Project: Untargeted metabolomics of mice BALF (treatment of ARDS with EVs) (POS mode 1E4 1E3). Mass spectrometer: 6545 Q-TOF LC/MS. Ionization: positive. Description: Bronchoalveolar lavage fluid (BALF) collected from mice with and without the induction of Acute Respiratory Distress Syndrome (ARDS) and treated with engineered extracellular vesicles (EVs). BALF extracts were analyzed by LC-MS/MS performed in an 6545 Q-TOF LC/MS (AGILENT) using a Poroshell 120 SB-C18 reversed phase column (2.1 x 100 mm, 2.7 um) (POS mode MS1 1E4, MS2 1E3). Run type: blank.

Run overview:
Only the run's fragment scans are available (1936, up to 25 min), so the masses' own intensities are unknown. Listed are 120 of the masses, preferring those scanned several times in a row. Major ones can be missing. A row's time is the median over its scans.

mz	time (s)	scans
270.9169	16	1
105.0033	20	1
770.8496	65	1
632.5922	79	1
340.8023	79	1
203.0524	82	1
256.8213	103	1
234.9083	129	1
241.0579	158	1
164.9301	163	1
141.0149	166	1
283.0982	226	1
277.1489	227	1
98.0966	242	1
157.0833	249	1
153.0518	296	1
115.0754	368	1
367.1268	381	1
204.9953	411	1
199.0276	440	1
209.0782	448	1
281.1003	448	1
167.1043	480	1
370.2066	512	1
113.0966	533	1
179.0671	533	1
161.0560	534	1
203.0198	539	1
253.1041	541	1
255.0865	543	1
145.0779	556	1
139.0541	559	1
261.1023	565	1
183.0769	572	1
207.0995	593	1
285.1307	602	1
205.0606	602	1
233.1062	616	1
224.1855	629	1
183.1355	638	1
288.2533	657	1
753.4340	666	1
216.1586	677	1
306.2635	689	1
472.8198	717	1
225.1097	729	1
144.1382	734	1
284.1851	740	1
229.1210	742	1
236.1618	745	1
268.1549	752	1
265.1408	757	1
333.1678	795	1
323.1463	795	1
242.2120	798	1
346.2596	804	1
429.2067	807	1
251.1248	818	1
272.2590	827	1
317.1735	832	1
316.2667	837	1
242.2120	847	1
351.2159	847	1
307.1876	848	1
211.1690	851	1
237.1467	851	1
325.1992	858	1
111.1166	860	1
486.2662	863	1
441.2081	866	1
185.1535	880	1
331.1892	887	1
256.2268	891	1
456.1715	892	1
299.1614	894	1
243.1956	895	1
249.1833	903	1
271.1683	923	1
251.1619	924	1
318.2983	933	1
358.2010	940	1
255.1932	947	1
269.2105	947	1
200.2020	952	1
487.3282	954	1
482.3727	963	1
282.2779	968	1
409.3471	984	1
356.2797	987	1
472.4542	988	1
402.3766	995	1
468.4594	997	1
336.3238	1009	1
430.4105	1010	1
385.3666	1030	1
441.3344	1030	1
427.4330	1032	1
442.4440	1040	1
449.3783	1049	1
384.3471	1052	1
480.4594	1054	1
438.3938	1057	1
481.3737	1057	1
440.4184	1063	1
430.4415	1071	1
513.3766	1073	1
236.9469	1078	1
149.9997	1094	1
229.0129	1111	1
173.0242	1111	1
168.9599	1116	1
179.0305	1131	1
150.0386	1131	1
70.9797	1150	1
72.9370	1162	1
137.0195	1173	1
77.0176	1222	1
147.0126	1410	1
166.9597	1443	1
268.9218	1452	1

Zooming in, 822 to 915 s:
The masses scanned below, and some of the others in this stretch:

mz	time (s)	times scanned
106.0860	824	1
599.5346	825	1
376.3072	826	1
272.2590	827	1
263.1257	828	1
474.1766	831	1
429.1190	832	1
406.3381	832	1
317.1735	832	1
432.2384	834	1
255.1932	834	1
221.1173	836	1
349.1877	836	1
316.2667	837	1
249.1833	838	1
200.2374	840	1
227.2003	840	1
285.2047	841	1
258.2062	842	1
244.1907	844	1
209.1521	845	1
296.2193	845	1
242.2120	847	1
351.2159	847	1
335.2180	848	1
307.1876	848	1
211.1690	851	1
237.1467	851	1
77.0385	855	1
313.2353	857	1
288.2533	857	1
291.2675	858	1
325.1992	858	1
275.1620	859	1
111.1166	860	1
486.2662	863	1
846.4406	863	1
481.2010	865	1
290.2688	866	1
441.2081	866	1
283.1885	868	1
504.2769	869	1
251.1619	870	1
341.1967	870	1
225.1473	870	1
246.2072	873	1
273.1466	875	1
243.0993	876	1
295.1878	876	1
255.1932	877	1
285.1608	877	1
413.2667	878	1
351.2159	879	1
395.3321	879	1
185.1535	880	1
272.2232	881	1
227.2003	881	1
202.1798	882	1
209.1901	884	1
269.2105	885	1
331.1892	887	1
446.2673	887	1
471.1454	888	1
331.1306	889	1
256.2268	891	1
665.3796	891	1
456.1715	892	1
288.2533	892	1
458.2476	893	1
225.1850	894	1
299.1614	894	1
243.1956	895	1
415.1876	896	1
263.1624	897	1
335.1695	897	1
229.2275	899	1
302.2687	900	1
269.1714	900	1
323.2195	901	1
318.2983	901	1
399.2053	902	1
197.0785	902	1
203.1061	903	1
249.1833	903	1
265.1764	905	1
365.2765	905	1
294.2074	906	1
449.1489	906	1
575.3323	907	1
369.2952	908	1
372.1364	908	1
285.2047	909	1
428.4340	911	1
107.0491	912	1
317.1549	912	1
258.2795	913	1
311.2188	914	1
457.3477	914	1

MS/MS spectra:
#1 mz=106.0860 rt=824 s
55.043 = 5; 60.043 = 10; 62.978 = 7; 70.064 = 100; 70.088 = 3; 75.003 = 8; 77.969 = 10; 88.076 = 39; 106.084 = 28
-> [M+H]+ of C4H11NO2, probably Diethanolamine, OCCNCCO. Likely class: Organonitrogen compounds.
Peak assignments: 60.043 = C2H6NO+; 70.064 = C4H8N+; 88.076 = C4H10NO+
Possible structures for C4H11NO2 [M+H]+ (probability): Diethanolamine, OCCNCCO, p=0.89; something else, p=0.11

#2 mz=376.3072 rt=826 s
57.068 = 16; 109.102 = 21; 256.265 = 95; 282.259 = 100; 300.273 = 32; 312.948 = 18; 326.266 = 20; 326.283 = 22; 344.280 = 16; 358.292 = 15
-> Neutral losses: CH4O to 344.280. Formula: undetermined. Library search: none.

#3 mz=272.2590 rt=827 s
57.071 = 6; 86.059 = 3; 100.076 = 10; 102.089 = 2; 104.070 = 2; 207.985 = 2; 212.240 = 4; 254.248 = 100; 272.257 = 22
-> Likely formula C16H33NO2 ([M+H]+, ion C16H34NO2+).
Peak assignments: 57.071 = C4H9+; 100.076 = C5H10NO+; 254.248 = C16H32NO+; 272.257 = C16H34NO2+ precursor
Possible structures for C16H33NO2 [M+H]+ (probability): CCCCCCCCCCCCN1CCOC(O)C1 (in silico), p=0.11; something else, p=0.89

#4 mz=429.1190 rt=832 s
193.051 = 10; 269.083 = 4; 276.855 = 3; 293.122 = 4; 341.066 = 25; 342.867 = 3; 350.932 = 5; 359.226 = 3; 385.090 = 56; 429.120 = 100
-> Ion formula probably C22H21O9+. This ion alone may not settle the call.
Peak assignments: 193.051 = C10H9O4+; 269.083 = C16H13O4+; 341.066 = C18H13O7+; 385.090 = C20H17O8+; 429.120 = C22H21O9+ precursor

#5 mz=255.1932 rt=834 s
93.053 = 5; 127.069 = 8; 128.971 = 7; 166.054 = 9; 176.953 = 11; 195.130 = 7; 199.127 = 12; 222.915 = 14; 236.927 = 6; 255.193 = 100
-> Formula: undetermined. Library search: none.

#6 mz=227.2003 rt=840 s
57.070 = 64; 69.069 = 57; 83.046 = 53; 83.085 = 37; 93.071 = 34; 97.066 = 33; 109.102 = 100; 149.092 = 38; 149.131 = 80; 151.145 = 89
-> Composition C14H27O2+; not identified further.
Peak assignments: 57.070 = C4H9+; 69.069 = C5H9+; 83.085 = C6H11+; 93.071 = C7H9+; 97.066 = C6H9O+; 109.102 = C8H13+; 149.131 = C11H17+
Possible structures for C14H28O3 [M+H-H2O]+ (probability): hydroxytetradecanoate, CCCCCCCCCCCC(O)CC(=O)O, p=0.11; something else, p=0.89

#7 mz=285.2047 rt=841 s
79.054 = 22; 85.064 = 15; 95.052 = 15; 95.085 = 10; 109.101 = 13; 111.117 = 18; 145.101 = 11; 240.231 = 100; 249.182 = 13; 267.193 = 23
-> Neutral losses: H2O to 267.193, 2 H2O to 249.182. Formula: undetermined. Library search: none.

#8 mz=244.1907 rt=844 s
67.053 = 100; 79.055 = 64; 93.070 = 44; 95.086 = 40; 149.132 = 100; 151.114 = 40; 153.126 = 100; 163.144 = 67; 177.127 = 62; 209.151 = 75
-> Ion formula probably C13H26NO3+.
Peak assignments: 67.053 = C5H7+; 79.055 = C6H7+; 93.070 = C7H9+; 95.086 = C7H11+; 149.132 = C11H17+; 153.126 = C10H17O+; 177.127 = C12H17O+

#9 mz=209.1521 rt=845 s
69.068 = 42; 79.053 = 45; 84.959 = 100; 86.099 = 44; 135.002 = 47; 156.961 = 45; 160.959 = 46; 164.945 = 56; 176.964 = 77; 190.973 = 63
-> Formula: undetermined. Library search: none.

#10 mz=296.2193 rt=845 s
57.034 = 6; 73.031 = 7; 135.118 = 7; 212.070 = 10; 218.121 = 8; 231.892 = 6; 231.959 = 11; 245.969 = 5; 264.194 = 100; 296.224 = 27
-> Neutral losses: CH4O to 264.194. Formula: undetermined. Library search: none.

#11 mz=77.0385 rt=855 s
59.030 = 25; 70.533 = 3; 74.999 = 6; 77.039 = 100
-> Composition C6H5+; not identified further. Possibly formed in the source.

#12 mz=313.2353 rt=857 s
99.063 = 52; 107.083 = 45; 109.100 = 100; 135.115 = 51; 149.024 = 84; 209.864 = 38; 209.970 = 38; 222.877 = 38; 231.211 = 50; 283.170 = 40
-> Formula: undetermined. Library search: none.

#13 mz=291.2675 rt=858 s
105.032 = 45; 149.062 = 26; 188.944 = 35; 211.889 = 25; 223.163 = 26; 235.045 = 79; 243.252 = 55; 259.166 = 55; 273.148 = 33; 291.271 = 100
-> Formula: undetermined. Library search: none.

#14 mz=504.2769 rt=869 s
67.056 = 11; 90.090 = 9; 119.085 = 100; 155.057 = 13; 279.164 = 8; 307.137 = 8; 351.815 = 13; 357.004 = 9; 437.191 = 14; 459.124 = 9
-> Formula: undetermined. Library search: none.

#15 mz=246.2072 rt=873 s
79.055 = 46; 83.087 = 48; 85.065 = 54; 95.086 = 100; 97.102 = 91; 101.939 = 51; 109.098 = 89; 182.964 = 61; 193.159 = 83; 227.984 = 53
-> Composition C13H28NO3+; not identified further. Much of the strong signal is not assigned to this ion.

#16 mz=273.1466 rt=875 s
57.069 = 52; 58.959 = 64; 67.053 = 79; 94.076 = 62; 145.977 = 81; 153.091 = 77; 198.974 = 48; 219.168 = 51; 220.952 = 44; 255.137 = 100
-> Neutral losses: H2O to 255.137. Formula: undetermined. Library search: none.

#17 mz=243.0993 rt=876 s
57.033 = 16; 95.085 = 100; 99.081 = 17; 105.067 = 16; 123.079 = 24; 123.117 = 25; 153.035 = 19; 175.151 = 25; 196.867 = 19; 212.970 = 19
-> Formula: undetermined. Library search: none.

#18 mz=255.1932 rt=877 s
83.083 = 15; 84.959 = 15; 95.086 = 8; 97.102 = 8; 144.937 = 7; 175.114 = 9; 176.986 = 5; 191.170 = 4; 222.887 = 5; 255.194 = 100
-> Formula: undetermined. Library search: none.

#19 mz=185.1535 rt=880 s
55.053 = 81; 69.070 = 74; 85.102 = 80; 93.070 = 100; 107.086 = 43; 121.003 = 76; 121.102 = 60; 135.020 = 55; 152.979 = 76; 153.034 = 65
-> Composition C11H21O2+; not identified further.
Peak assignments: 55.053 = C4H7+; 69.070 = C5H9+; 85.102 = C6H13+; 93.070 = C7H9+; 107.086 = C8H11+; 121.102 = C9H13+
Possible structures for C11H20O2 [M+H]+ (probability): CCCCCCC1(C)CCC(=O)O1, p=0.10; delta-Undecalactone, CCCCCCC1CCCC(=O)O1, p=0.07; 5-Hexyl-4-methyldihydrofuran-2(3H)-one, CCCCCCC1OC(=O)CC1C, p=0.06; something else, p=0.77

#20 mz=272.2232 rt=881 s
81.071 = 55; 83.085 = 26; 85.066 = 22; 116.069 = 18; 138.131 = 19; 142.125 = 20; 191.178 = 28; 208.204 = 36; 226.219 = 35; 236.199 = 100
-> Composition C15H30NO3+; not identified further.
Peak assignments: 81.071 = C6H9+; 83.085 = C6H11+; 85.066 = C5H9O+; 116.069 = C5H10NO2+; 191.178 = C14H23+; 208.204 = C14H26N+; 226.219 = C14H28NO+; 236.199 = C15H26NO+
Possible structures for C15H29NO3 [M+H]+ (probability): 5-amino-6-cyclohexyl-4-hydroxy-2-isopropyl-hexanoic acid, CC(C)C(CC(O)C(N)CC1CCCCC1)C(=O)O, p=0.14; 5-amino-4-oxo-2-pentyldecanoic acid, CCCCCC(N)C(=O)CC(CCCCC)C(=O)O, p=0.06; something else, p=0.80

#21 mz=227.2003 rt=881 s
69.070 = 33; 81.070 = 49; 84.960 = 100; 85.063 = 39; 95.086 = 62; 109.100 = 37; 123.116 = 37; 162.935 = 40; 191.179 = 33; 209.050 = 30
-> Ion formula probably C14H27O2+. Much of the strong signal is not assigned to this ion.

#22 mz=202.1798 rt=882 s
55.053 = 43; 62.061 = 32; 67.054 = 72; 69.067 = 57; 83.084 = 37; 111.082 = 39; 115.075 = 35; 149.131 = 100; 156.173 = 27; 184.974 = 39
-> Likely formula C11H23NO2 ([M+H]+, ion C11H24NO2+).
Peak assignments: 55.053 = C4H7+; 62.061 = C2H8NO+; 67.054 = C5H7+; 83.084 = C6H11+; 111.082 = C7H11O+; 115.075 = C6H11O2+; 149.131 = C11H17+; 156.173 = C10H22N+
Possible structures for C11H23NO2 [M+H]+ (probability): 11-aminoundecanoicacid, NCCCCCCCCCCC(=O)O, p=0.10; something else, p=0.90

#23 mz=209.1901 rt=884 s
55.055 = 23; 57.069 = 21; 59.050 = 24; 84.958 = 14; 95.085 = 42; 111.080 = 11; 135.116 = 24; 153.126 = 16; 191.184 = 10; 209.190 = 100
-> Composition C14H25O+; not identified further.
Peak assignments: 55.055 = C4H7+; 57.069 = C4H9+; 59.050 = C3H7O+; 95.085 = C7H11+; 111.080 = C7H11O+; 135.116 = C10H15+; 153.126 = C10H17O+; 209.190 = C14H25O+ precursor

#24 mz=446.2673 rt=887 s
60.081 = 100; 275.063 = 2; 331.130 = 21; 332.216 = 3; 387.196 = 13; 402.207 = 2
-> Neutral losses: C3H9N to 387.196. Tentative formulas, best first: C22H41NO6P+ 0.40. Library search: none.

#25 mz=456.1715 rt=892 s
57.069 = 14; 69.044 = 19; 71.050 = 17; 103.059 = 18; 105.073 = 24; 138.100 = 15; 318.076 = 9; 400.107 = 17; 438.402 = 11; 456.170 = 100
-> Neutral losses: C4H8 to 400.107. Formula: undetermined. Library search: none.

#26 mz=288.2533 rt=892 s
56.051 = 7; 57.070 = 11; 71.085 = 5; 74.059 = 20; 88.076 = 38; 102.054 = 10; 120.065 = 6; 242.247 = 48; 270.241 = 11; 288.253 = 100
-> Likely formula C16H33NO3 ([M+H]+, ion C16H34NO3+).
Peak assignments: 56.051 = C3H6N+; 57.070 = C4H9+; 71.085 = C5H11+; 74.059 = C3H8NO+; 88.076 = C4H10NO+; 102.054 = C4H8NO2+; 120.065 = C4H10NO3+; 242.247 = C15H32NO+; 270.241 = C16H32NO2+; 288.253 = C16H34NO3+ precursor

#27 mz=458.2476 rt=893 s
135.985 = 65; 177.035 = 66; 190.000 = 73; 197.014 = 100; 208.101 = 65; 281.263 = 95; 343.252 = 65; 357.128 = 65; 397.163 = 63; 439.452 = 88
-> Formula: undetermined. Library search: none.

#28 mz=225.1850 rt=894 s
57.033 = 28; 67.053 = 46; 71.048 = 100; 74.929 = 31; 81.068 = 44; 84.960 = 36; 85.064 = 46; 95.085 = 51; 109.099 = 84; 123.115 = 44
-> Composition C14H25O2+; not identified further.
Peak assignments: 57.033 = C3H5O+; 67.053 = C5H7+; 71.048 = C4H7O+; 81.068 = C6H9+; 85.064 = C5H9O+; 95.085 = C7H11+

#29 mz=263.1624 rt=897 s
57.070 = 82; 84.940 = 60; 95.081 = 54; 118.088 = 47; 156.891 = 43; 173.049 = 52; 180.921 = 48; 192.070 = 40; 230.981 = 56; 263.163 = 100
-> Formula: undetermined. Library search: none.

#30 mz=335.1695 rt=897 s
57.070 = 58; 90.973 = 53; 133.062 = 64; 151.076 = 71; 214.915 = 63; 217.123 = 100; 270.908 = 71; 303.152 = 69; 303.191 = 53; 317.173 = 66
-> Formula: undetermined. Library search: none.

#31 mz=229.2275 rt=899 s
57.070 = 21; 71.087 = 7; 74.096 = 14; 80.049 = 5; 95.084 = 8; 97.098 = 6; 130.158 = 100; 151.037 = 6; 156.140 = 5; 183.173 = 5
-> Likely formula C13H28N2O ([M+H]+, ion C13H29N2O+).
Peak assignments: 57.070 = C4H9+; 71.087 = C5H11+; 74.096 = C4H12N+; 80.049 = C5H6N+; 130.158 = C8H20N+; 183.173 = C12H23O+
Possible structures for C13H28N2O [M+H]+ (probability): 1,1,3-tributylurea, CCCCNC(=O)N(CCCC)CCCC, p=0.28; something else, p=0.72

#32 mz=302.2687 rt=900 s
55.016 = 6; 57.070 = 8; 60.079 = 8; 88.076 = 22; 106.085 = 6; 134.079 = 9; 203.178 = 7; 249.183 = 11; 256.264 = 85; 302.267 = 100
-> Likely formula C17H35NO3 ([M+H]+, ion C17H36NO3+). This scan alone may not settle the call.
Peak assignments: 57.070 = C4H9+; 88.076 = C4H10NO+; 106.085 = C4H12NO2+; 203.178 = C15H23+; 256.264 = C16H34NO+; 302.267 = C17H36NO3+ precursor

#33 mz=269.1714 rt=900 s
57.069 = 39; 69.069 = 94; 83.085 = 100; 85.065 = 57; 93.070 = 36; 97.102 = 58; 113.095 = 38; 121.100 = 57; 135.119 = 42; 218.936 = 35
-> Formula: undetermined. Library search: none.

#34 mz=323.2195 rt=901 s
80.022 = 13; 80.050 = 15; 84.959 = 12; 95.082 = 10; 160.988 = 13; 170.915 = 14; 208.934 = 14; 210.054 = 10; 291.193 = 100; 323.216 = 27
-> Ion formula probably C19H31O4+. This scan alone may not settle the call.
Peak assignments: 291.193 = C18H27O3+

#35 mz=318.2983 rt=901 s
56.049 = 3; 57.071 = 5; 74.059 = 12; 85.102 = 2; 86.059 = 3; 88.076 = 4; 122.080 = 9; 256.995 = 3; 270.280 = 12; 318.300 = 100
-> Ion formula probably C18H40NO3+.
Peak assignments: 56.049 = C3H6N+; 57.071 = C4H9+; 74.059 = C3H8NO+; 85.102 = C6H13+; 86.059 = C4H8NO+; 88.076 = C4H10NO+; 122.080 = C4H12NO3+; 270.280 = C17H36NO+; 318.300 = C18H40NO3+ precursor

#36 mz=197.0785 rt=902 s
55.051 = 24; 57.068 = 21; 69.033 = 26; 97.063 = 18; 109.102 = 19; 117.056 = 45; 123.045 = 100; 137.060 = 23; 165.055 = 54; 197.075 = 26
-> Formula: undetermined. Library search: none.

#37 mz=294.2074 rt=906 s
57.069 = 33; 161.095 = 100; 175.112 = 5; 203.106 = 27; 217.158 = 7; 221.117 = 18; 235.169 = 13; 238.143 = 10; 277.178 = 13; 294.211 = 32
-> Composition C17H28NO3+; not identified further.
Peak assignments: 57.069 = C4H9+; 161.095 = C11H13O+; 175.112 = C12H15O+; 217.158 = C15H21O+; 221.117 = C13H17O3+; 235.169 = C15H23O2+; 238.143 = C13H20NO3+; 277.178 = C17H25O3+

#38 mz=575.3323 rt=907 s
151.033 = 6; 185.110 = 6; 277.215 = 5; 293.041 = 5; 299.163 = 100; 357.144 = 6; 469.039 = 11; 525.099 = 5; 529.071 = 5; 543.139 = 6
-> Ion formula probably C34H48NaO6+. This ion alone may not settle the call.
Peak assignments: 357.144 = C22H22NaO3+

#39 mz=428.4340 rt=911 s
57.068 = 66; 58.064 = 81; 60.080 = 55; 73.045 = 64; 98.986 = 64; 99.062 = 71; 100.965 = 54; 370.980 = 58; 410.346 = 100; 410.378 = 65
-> Formula: undetermined. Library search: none.

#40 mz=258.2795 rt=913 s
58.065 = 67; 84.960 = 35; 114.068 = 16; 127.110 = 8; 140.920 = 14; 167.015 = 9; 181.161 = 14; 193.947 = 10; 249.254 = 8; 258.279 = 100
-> Ion formula probably C16H36NO+.

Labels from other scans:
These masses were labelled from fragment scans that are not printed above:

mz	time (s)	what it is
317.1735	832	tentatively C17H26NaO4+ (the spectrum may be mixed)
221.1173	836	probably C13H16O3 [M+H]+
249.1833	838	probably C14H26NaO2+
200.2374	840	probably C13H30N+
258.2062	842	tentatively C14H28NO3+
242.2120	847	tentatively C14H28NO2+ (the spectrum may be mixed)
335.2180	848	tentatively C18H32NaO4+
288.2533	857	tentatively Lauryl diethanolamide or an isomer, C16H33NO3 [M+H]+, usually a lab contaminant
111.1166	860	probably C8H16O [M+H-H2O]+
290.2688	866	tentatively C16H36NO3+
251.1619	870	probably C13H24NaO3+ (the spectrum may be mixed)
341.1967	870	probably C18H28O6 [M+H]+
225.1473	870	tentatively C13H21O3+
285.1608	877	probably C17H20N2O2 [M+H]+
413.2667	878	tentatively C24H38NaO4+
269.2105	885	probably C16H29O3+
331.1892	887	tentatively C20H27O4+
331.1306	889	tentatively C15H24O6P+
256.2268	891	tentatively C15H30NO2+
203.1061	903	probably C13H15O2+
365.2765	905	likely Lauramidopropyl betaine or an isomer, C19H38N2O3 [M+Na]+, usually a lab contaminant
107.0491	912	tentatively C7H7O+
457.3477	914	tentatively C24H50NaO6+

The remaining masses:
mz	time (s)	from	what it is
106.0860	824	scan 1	likely Diethanolamine, C4H11NO2 [M+H]+, usually a lab contaminant
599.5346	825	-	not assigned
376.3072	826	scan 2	not assigned
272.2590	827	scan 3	probably C16H33NO2 [M+H]+
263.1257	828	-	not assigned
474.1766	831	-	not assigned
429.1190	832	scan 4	tentatively C22H21O9+
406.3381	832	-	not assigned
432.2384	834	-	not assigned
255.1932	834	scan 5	not assigned
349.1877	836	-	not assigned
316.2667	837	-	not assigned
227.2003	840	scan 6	C14H27O2+
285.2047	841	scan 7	not assigned
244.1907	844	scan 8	tentatively C13H26NO3+
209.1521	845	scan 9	not assigned
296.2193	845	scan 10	not assigned
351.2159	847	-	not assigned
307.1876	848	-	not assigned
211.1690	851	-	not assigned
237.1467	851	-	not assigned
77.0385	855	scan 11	probably C6H5+
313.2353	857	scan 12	not assigned
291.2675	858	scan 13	not assigned
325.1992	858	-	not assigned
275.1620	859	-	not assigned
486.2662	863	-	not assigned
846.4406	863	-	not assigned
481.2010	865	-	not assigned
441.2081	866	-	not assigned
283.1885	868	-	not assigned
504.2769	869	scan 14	not assigned
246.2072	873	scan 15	probably C13H28NO3+ (the spectrum may be mixed)
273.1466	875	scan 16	not assigned
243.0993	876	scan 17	not assigned
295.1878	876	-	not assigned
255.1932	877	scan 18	not assigned
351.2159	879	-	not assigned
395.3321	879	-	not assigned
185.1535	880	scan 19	C11H21O2+
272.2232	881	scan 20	C15H30NO3+
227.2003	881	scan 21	tentatively C14H27O2+ (the spectrum may be mixed)
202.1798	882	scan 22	probably C11H23NO2 [M+H]+
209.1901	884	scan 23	C14H25O+
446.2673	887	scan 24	not assigned
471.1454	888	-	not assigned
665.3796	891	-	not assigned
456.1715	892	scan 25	not assigned
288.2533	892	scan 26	probably C16H33NO3 [M+H]+
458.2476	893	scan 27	not assigned
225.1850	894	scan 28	C14H25O2+
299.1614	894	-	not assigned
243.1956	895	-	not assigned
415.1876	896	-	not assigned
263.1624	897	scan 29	not assigned
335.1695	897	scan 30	not assigned
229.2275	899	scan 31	probably C13H28N2O [M+H]+
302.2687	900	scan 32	probably C17H35NO3 [M+H]+
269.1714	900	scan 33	not assigned
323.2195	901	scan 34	tentatively C19H31O4+
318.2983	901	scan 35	tentatively C18H40NO3+
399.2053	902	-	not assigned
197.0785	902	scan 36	not assigned
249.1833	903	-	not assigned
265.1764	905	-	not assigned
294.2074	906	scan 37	C17H28NO3+
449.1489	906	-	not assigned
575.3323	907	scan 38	tentatively C34H48NaO6+
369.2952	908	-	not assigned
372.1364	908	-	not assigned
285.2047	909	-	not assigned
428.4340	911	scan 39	not assigned
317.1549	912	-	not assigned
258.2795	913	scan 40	tentatively C16H36NO+
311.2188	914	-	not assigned